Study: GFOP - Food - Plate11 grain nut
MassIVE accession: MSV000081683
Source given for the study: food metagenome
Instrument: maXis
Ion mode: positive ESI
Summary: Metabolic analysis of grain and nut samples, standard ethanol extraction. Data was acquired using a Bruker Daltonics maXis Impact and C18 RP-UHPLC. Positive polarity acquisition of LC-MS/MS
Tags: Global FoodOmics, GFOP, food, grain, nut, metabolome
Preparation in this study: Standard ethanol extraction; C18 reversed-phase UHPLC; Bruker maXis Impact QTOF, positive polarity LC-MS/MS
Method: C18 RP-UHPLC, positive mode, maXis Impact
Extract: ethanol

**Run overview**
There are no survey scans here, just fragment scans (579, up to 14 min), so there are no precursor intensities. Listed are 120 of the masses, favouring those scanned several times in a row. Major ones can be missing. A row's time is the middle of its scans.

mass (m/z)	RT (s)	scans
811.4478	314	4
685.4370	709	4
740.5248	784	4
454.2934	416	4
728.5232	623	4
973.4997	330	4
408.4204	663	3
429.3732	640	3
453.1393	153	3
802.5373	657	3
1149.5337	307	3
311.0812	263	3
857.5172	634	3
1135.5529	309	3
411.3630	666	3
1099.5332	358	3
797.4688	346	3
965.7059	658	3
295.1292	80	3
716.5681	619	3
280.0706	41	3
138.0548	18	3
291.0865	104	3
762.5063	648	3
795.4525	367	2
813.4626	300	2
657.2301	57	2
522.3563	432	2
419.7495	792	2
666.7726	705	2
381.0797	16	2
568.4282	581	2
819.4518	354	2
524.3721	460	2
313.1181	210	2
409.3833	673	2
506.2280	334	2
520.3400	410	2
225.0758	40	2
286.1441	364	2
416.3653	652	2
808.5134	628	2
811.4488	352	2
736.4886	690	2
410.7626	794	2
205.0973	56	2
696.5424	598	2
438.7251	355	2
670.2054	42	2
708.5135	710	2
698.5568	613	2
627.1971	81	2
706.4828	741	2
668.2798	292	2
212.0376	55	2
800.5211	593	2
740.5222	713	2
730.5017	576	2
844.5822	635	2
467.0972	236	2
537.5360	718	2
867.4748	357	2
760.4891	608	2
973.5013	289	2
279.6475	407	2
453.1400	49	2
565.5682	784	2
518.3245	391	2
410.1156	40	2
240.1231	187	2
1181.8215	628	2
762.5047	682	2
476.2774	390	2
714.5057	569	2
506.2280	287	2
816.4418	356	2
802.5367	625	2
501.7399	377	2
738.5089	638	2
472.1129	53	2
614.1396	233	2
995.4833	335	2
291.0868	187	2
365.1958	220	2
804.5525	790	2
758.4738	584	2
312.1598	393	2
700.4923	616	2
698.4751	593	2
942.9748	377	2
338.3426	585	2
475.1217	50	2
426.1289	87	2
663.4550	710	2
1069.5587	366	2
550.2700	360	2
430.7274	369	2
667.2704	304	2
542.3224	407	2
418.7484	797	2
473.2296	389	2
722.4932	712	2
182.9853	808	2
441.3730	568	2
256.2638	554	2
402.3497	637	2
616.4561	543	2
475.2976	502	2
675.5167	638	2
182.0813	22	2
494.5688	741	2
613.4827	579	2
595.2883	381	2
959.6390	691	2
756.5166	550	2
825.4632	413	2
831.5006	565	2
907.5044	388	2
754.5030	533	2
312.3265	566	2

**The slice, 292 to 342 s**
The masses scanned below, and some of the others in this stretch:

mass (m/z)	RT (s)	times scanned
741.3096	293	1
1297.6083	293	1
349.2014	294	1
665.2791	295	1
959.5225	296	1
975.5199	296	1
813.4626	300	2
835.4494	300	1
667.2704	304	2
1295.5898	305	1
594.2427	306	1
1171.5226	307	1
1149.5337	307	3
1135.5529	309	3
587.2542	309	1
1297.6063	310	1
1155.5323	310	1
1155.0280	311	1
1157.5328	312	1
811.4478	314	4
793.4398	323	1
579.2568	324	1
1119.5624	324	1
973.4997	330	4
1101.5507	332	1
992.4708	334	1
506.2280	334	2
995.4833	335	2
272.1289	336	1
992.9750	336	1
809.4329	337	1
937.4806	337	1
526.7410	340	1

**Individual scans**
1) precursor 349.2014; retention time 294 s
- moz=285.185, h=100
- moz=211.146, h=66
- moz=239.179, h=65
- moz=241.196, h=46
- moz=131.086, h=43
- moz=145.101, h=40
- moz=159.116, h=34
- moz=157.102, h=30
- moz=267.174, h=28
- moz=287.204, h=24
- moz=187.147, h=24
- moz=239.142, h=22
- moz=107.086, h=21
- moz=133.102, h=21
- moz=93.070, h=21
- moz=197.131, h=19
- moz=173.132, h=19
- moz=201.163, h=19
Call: Ion C20H29O5+, likely [M+H]+ of C20H28O5; structure open.
Peak formulas, by exact mass:
93.070 C7H9+
107.086 C8H11+
131.086 C10H11+
133.102 C10H13+
145.101 C11H13+
159.116 C12H15+
173.132 C13H17+
187.147 C14H19+
239.179 C18H23+
241.196 C18H25+
267.174 C19H23O+
285.185 C19H25O2+ loss of CH2O2 + H2O
Ranked candidates for C20H28O5 [M+H]+:
Gibberellin A14, C=C1CC23CC1CCC2C1(C)CCC(O)C(C)(C(=O)O)C1C3C(=O)O, p=0.16
C=CCC12CC(C)CCC1C13CCC(O)C(C)(C(=O)O1)C3C2C(=O)O, p=0.05
C=C1CC23CC1CCC2C1(C)CCCC(C)(C(=O)O)C1(O)C3C(=O)O, p=0.03
none of these, p=0.76

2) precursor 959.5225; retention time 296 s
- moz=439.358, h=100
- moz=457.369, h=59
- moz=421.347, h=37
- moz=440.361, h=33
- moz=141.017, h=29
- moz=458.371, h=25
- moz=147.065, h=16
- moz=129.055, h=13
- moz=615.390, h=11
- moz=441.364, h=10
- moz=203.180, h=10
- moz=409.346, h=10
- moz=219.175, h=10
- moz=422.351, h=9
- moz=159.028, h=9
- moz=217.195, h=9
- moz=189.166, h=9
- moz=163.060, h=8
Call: [M+H]+ of C48H78O19; a weak lead is CC1OC(OC2C(OC3C(OC4CCC5(C)C(CCC6(C)C5CC=C5C7CC(C)(CO)CC(O)C7(C)CCC56C)C4(C)CO)OC(C(=O)O)C(O)C3O)OC(CO)C(O)C2O)C(O)C(O)C1O or something close to it.
Peak formulas, by exact mass:
129.055 C6H9O3+
141.017 C6H5O4+
147.065 C6H11O4+
159.028 C6H7O5+
163.060 C6H11O5+
203.180 C15H23+
217.195 C16H25+
219.175 C15H23O+
409.346 C29H45O+
421.347 C30H45O+
439.358 C30H47O2+
457.369 C30H49O3+
615.390 C36H55O8+
Ranked candidates for C48H78O19 [M+H]+:
CC1OC(OC2C(OC3C(OC4CCC5(C)C(CCC6(C)C5CC=C5C7CC(C)(CO)CC(O)C7(C)CCC56C)C4(C)CO)OC(C(=O)O)C(O)C3O)OC(CO)C(O)C2O)C(O)C(O)C1O, p=0.26
soyasaponin A3, CC1OC(OC2C(OC3C(OC4CCC5(C)C(CCC6(C)C5CC=C5C7CC(C)(C)C(O)C(O)C7(C)CCC56C)C4(C)CO)OC(C(=O)O)C(O)C3O)OC(CO)C(O)C2O)C(O)C(O)C1O, p=0.11
CC1OC(OC2C(OC3C(OC4CCC5(C)C(CCC6(C)C5CC=C5C7CC(C)(CO)C(C)C(O)C7(C)CCC56C)C4CO)OC(C(=O)O)C(O)C3O)OC(CO)C(O)C2O)C(O)C(O)C1O, p=0.05
none of these, p=0.58

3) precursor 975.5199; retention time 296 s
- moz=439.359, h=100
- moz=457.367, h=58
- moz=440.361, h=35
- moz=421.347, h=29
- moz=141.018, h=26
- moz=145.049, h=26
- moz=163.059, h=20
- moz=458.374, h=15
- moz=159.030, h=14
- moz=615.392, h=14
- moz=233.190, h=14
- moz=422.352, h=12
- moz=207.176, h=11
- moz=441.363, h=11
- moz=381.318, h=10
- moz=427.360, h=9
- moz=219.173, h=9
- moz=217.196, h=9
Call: Ion C48H79O20+, likely [M+H]+ of C48H78O20; structure open.
Peak formulas, by exact mass:
141.018 C6H5O4+
145.049 C6H9O4+
163.059 C6H11O5+
217.196 C16H25+
233.190 C16H25O+
421.347 C30H45O+
439.359 C30H47O2+
457.367 C30H49O3+
458.374 C30H50O3+•

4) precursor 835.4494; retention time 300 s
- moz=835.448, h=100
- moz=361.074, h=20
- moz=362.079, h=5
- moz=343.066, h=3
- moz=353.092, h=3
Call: [M+Na]+ of C42H68O15; a weak lead is Kudzusaponin SA1, CC1(C)CC2C3=CCC4C5(C)CCC(OC6OC(C(=O)O)C(O)C(O)C6OC6OC(CO)C(O)C(O)C6O)C(C)(CO)C5CCC4(C)C3(C)CCC2(C)C(O)C1O or something close to it. This ion alone may not settle the call.
Peak formulas, by exact mass:
343.066 C14H15O10+
353.092 C9H21O14+
361.074 C12H18NaO11+
835.448 precursor

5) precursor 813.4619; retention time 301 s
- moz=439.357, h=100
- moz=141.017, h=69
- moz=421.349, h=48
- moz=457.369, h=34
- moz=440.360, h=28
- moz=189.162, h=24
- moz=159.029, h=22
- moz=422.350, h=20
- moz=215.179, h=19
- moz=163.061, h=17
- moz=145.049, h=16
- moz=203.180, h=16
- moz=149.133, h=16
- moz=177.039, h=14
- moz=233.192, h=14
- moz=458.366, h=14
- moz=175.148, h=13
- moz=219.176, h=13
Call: Not annotated.

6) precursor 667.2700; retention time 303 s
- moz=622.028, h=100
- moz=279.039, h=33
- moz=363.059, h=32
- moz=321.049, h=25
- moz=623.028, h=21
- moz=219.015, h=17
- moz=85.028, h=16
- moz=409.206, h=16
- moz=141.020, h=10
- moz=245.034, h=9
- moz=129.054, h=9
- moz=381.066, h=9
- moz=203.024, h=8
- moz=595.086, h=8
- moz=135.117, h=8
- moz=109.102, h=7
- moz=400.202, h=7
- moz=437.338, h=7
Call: Fragments with one fitting formula: 135.117 C10H15+, 85.028 C4H5O2+.

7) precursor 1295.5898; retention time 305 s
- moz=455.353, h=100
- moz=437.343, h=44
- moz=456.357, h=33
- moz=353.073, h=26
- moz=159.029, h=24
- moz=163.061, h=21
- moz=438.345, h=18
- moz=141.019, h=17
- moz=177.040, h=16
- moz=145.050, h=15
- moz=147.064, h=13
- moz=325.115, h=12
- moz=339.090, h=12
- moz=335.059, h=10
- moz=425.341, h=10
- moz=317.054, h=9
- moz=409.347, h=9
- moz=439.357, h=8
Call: Ion C60H95O30+, likely [M+H]+ of C60H94O30; structure open.
Peak formulas, by exact mass:
141.019 C6H5O4+
145.050 C6H9O4+
159.029 C6H7O5+
177.040 C6H9O6+
353.073 C12H17O12+
409.347 C29H45O+
425.341 C29H45O2+
437.343 C30H45O2+
439.357 C30H47O2+
455.353 C30H47O3+

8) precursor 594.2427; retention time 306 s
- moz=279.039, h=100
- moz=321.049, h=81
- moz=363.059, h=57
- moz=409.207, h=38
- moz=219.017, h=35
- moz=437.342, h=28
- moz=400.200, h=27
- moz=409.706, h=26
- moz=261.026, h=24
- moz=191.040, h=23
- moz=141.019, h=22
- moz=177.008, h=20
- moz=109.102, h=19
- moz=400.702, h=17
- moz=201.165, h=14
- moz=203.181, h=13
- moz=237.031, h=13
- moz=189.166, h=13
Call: Fragments with one fitting formula: 141.019 C6H5O4+, 109.102 C8H13+.

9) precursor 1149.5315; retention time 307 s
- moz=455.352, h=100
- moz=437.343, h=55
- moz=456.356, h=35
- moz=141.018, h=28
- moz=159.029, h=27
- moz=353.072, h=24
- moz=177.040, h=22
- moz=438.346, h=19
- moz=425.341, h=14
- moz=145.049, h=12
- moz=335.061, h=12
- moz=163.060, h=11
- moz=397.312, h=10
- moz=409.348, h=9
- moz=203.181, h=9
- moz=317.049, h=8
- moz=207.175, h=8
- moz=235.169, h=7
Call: Ion C54H85O26+, likely [M+H]+ of C54H84O26; structure open. Likely class: Prenol lipids.
Peak formulas, by exact mass:
141.018 C6H5O4+
145.049 C6H9O4+
159.029 C6H7O5+
163.060 C6H11O5+
177.040 C6H9O6+
207.175 C14H23O+
235.169 C15H23O2+
317.049 C12H13O10+
335.061 C12H15O11+
353.072 C12H17O12+
409.348 C29H45O+
425.341 C29H45O2+
437.343 C30H45O2+
455.352 C30H47O3+

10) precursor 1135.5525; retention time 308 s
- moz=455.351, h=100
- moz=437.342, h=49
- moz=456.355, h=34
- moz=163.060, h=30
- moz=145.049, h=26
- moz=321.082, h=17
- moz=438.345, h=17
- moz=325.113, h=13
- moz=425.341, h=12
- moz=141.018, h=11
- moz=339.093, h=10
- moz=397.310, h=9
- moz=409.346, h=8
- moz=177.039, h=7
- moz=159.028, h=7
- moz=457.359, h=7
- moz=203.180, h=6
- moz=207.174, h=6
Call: Ion C54H87O25+, likely [M+H]+ of C54H86O25; structure open.
Peak formulas, by exact mass:
141.018 C6H5O4+
145.049 C6H9O4+
159.028 C6H7O5+
163.060 C6H11O5+
177.039 C6H9O6+
203.180 C15H23+
207.174 C14H23O+
321.082 C12H17O10+
325.113 C12H21O10+
339.093 C12H19O11+
397.310 C27H41O2+
409.346 C29H45O+
425.341 C29H45O2+
437.342 C30H45O2+
455.351 C30H47O3+

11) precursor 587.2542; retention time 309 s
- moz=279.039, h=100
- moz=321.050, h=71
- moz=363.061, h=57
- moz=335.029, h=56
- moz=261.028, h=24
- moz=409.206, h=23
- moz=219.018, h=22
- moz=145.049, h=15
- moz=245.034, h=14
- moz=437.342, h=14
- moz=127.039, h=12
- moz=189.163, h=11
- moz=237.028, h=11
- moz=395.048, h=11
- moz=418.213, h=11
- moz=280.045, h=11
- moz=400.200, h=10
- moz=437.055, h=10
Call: Fragments with one fitting formula: 127.039 C6H7O3+.

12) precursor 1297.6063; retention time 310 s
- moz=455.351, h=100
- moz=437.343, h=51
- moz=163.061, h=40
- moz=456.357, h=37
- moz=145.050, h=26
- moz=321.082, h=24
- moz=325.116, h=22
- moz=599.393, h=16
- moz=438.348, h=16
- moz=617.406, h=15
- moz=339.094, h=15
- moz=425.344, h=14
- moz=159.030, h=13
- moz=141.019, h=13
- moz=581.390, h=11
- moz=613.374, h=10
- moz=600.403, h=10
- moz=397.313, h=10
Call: Fragments with one fitting formula: 145.050 C6H9O4+.

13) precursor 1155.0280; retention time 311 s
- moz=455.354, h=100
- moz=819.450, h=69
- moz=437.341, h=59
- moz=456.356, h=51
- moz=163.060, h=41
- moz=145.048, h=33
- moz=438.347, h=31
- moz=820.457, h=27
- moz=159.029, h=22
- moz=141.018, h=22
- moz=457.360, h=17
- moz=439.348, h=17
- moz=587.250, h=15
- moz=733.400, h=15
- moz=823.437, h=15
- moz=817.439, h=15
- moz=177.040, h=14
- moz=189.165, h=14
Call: Fragments with one fitting formula: 159.029 C6H7O5+, 141.018 C6H5O4+.

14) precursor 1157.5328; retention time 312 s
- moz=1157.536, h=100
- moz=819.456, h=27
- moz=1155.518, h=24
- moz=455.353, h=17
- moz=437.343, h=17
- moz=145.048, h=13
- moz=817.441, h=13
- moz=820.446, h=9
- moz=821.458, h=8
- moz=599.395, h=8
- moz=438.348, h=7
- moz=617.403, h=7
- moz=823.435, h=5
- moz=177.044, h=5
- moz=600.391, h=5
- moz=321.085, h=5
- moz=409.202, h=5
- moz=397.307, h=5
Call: Comes out with scan 10, and the two masses fit one molecule, C54H86O25, as [M+H]+ there and [M+Na]+ here. The ion is then C54H86NaO25+.
Peak formulas, by exact mass:
145.048 C4H10NaO4+
397.307 C25H42NaO2+
409.202 C25H29O5+
437.343 C30H45O2+
455.353 C30H47O3+
820.446 C40H68O17+•
823.435 C39H67O18+
1157.536 precursor

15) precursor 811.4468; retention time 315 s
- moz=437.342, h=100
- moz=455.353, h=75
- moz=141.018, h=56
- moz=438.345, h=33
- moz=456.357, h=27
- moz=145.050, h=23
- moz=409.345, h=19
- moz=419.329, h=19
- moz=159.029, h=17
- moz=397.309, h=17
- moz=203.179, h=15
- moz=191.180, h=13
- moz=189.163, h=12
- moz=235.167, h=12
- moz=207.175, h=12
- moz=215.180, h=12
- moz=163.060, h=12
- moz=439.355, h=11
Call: Ion C42H67O15+, likely [M+H]+ of C42H66O15; structure open.
Peak formulas, by exact mass:
141.018 C6H5O4+
145.050 C6H9O4+
159.029 C6H7O5+
163.060 C6H11O5+
189.163 C14H21+
191.180 C14H23+
203.179 C15H23+
207.175 C14H23O+
215.180 C16H23+
397.309 C27H41O2+
409.345 C29H45O+
437.342 C30H45O2+
455.353 C30H47O3+
Ranked candidates for C42H66O15 [M+H]+:
Azukisaponin III, CC1(C(=O)O)CCC2(C)CCC3(C)C(=CCC4C5(C)CCC(OC6OC(C(=O)O)C(O)C(O)C6OC6OC(CO)C(O)C(O)C6O)C(C)(CO)C5CCC43C)C2C1, p=0.08
Spinasaponin B, CC1(C)CCC2(C(=O)O)CCC3(C)C(=CCC4C5(C)CCC(OC6OC(C(=O)O)C(O)C(OC7OC(CO)C(O)C(O)C7O)C6O)C(C)(CO)C5CCC43C)C2C1, p=0.05
CC1(C)CCC2(C(=O)O)CCC3(C)C(=CCC4C5(C)CCC(OC6OC(C(=O)O)C(O)C(O)C6OC6OC(CO)C(O)C(O)C6O)C(C)(CO)C5CCC43C)C2C1, p=0.03
none of these, p=0.84

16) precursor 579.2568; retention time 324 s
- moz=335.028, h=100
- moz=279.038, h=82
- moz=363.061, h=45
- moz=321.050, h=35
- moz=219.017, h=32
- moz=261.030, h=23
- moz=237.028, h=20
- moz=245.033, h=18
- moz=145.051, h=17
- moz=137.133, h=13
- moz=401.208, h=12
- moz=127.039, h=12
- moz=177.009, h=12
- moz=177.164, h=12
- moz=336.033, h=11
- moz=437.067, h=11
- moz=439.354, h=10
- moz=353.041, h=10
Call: Fragments with one fitting formula: 145.051 C7H5N4+, 137.133 C10H17+, 127.039 C6H7O3+.

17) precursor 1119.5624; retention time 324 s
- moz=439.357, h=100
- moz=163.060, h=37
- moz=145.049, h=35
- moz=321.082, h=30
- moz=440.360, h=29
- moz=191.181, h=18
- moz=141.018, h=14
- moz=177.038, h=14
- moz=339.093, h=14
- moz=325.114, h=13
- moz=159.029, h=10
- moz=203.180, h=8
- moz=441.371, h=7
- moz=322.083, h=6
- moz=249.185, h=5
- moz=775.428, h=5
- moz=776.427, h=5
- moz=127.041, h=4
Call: Ion C54H87O24+, likely [M+H]+ of C54H86O24; structure open. Likely class: Prenol lipids.
Peak formulas, by exact mass:
141.018 C6H5O4+
145.049 C6H9O4+
159.029 C6H7O5+
163.060 C6H11O5+
203.180 C15H23+
249.185 C16H25O2+
321.082 C12H17O10+
325.114 C12H21O10+
339.093 C12H19O11+
439.357 C30H47O2+
775.428 C42H63O13+
Ranked candidates for C54H86O24 [M+H]+:
Calendulaglycoside A, CC1(C)CCC2(C(=O)OC3OC(CO)C(O)C(O)C3O)CCC3(C)C(=CCC4C5(C)CCC(OC6OC(C(=O)O)C(O)C(OC7OC(CO)C(O)C(O)C7O)C6OC6OC(CO)C(O)C(O)C6O)C(C)(C)C5CCC43C)C2C1, p=0.06
CC1(C)CCC2(C(=O)OC3OC(CO)C(O)C(O)C3O)CCC3(C)C(=CCC4C5(C)CCC(OC6OC(C(=O)O)C(OC7OC(CO)C(O)C(O)C7O)C(O)C6OC6OC(CO)C(O)C(O)C6O)C(C)(C)C5CCC43C)C2C1, p=0.04
Sandrosaponin IX, CC1(C)CCC2(C(=O)OC3OC(CO)C(O)C(O)C3O)CCC3(C)C(=CCC4C5(C)CCC(OC6OC(C(=O)O)C(O)C(O)C6OC6OC(CO)C(O)C(O)C6OC6OC(CO)C(O)C(O)C6O)C(C)(C)C5CCC43C)C2C1, p=0.03
none of these, p=0.87

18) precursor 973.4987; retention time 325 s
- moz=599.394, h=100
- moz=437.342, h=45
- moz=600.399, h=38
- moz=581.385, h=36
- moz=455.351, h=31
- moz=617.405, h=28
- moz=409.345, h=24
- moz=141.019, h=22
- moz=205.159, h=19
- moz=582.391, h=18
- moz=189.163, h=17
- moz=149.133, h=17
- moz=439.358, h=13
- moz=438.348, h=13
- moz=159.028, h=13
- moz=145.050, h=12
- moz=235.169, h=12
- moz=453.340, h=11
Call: [M+H]+ of C48H76O20; a weak lead is CC1(C)CCC2(C(=O)OC3OC(CO)C(O)C(O)C3O)CCC3(C)C(=CCC4C5(C)CCC(OC6OC(CO)C(O)C(OC7OC(C(=O)O)C(O)C(O)C7O)C6O)C(C)(CO)C5CCC43C)C2C1 or something close to it. This scan alone may not settle the call.
Peak formulas, by exact mass:
141.019 C6H5O4+
145.050 C6H9O4+
149.133 C11H17+
159.028 C6H7O5+
189.163 C14H21+
205.159 C14H21O+
235.169 C15H23O2+
409.345 C29H45O+
437.342 C30H45O2+
439.358 C30H47O2+
455.351 C30H47O3+
581.385 C36H53O6+
582.391 C36H54O6+•
599.394 C36H55O7+
617.405 C36H57O8+

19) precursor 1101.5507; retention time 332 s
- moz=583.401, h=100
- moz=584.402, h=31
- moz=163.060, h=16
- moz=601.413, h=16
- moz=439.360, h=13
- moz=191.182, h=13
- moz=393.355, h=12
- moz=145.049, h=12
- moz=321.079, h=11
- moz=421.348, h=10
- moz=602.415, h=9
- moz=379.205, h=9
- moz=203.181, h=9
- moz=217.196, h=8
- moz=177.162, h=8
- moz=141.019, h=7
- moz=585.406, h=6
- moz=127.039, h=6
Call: Tentative composition C54H85O23+. This scan alone may not settle the call. Much of the strong signal is not assigned to this ion.

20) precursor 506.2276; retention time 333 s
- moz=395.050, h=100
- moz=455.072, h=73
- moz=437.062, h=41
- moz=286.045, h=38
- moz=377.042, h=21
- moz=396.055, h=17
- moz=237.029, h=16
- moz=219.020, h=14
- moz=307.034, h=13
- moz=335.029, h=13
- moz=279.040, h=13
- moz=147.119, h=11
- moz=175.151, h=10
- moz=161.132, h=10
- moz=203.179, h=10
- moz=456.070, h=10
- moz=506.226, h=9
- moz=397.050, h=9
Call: Fragments with one fitting formula: 161.132 C12H17+.

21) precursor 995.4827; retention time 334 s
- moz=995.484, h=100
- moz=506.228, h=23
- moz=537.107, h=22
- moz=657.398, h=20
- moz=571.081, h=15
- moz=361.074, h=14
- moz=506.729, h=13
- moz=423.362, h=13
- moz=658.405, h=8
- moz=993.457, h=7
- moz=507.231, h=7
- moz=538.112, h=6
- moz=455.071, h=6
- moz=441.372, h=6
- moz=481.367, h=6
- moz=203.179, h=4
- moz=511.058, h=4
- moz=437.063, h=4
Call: Comes out with scan 18, and together they fit one molecule, C48H76O20, as [M+H]+ there and [M+Na]+ here. So this ion is probably C48H76NaO20+.
Peak formulas, by exact mass:
203.179 C15H23+
361.074 C12H18NaO11+
423.362 C30H47O+
995.484 precursor

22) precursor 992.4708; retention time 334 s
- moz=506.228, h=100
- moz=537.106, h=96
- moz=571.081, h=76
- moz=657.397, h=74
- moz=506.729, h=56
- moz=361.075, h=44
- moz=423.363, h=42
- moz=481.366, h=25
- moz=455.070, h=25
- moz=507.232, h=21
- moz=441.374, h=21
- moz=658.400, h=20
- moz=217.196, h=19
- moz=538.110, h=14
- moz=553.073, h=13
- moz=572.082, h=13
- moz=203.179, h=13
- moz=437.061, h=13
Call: Unassigned.

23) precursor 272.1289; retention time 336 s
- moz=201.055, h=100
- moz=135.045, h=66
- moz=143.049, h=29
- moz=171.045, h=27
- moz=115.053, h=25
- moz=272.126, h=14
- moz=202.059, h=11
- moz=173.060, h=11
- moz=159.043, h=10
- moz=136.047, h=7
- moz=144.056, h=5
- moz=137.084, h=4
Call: [M+H]+ of Piperyline (C16H17NO3); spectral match. O=C(C=CC=Cc1ccc2c(c1)OCO2)N1CCCC1 Regioisomers cannot be ruled out by MS2.
Peak formulas, by exact mass:
135.045 C8H7O2+
143.049 C10H7O+
159.043 C10H7O2+
173.060 C11H9O2+ loss of C5H9NO
201.055 C12H9O3+ loss of C4H9N
272.126 precursor

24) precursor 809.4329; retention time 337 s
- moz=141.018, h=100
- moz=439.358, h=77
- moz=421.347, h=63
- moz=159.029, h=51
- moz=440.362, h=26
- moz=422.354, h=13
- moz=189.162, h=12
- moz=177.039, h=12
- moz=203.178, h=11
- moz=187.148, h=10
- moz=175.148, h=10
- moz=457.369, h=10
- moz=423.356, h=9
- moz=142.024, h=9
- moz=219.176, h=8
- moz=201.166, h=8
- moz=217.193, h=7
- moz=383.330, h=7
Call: Ion C42H65O15+, likely [M+H]+ of C42H64O15; structure open.
Peak formulas, by exact mass:
141.018 C6H5O4+
159.029 C6H7O5+
175.148 C13H19+
177.039 C6H9O6+
187.148 C14H19+
383.330 C27H43O+
421.347 C30H45O+
422.354 C30H46O+•
439.358 C30H47O2+

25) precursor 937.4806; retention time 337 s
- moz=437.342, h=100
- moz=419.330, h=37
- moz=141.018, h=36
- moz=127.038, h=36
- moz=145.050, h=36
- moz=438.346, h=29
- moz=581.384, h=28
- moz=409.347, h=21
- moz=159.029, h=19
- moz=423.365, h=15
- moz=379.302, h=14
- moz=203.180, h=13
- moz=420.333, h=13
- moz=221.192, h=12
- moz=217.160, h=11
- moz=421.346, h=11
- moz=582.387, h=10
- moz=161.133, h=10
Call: Tentative composition C48H73O18+.
Peak formulas, by exact mass:
127.038 C6H7O3+
141.018 C6H5O4+
145.050 C6H9O4+
159.029 C6H7O5+
161.133 C12H17+
203.180 C15H23+
409.347 C29H45O+
419.330 C30H43O+
421.346 C30H45O+
437.342 C30H45O2+
581.384 C36H53O6+

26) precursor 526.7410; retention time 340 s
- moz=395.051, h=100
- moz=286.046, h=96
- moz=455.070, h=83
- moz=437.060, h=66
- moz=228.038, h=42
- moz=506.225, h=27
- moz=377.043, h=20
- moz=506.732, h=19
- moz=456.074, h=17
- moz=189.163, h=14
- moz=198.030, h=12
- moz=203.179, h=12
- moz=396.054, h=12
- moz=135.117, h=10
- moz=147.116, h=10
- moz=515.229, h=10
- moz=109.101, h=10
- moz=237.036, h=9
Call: Fragments with one fitting formula: 135.117 C10H15+, 109.101 C8H13+.

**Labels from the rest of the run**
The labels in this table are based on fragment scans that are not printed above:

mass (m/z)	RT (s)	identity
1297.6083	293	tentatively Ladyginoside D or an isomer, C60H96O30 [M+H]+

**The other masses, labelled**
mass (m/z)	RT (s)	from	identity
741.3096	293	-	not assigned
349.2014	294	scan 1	probably C20H28O5 [M+H]+
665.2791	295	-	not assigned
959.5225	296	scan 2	tentatively CC1OC(OC2C(OC3C(OC4CCC5(C)C(CCC6(C)C5CC=C5C7CC(C)(CO)CC(O)C7(C)CCC56C)C4(C)CO)OC(C(=O)O)C(O)C3O)OC(CO)C(O)C2O)C(O)C(O)C1O or an isomer, C48H78O19 [M+H]+
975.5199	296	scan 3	probably C48H78O20 [M+H]+
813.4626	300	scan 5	not assigned
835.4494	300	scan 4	tentatively Kudzusaponin SA1 or an isomer, C42H68O15 [M+Na]+
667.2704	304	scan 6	not assigned
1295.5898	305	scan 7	probably C60H94O30 [M+H]+
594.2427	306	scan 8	not assigned
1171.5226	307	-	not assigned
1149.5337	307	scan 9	probably C54H84O26 [M+H]+
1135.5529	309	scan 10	probably C54H86O25 [M+H]+
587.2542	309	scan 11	not assigned
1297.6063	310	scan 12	not assigned
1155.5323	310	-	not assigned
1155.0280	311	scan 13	not assigned
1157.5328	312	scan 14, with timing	probably [M+Na]+ of the molecule that gives 1135.5529 (C54H86O25)
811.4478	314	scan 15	probably C42H66O15 [M+H]+
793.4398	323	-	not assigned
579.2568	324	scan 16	not assigned
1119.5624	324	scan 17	probably C54H86O24 [M+H]+
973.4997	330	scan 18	tentatively CC1(C)CCC2(C(=O)OC3OC(CO)C(O)C(O)C3O)CCC3(C)C(=CCC4C5(C)CCC(OC6OC(CO)C(O)C(OC7OC(C(=O)O)C(O)C(O)C7O)C6O)C(C)(CO)C5CCC43C)C2C1 or an isomer, C48H76O20 [M+H]+
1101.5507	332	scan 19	tentatively C54H85O23+ (the spectrum may be mixed)
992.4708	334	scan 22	not assigned
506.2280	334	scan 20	not assigned
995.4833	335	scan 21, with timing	probably [M+Na]+ of the molecule that gives 973.4997 (C48H76O20)
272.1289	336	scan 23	putatively Piperyline, C16H17NO3 [M+H]+
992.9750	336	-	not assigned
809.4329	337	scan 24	probably C42H64O15 [M+H]+
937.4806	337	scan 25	tentatively C48H73O18+
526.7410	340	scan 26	not assigned

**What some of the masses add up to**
- At 309 s, 2 masses probably come from one molecule, C54H86O25: 1135.5529 [M+H]+ and 1157.5328 [M+Na]+.
- At 330 s, 2 masses probably come from one molecule, tentatively CC1(C)CCC2(C(=O)OC3OC(CO)C(O)C(O)C3O)CCC3(C)C(=CCC4C5(C)CCC(OC6OC(CO)C(O)C(OC7OC(C(=O)O)C(O)C(O)C7O)C6O)C(C)(CO)C5CCC43C)C2C1 or an isomer (C48H76O20): 973.4997 [M+H]+ and 995.4833 [M+Na]+.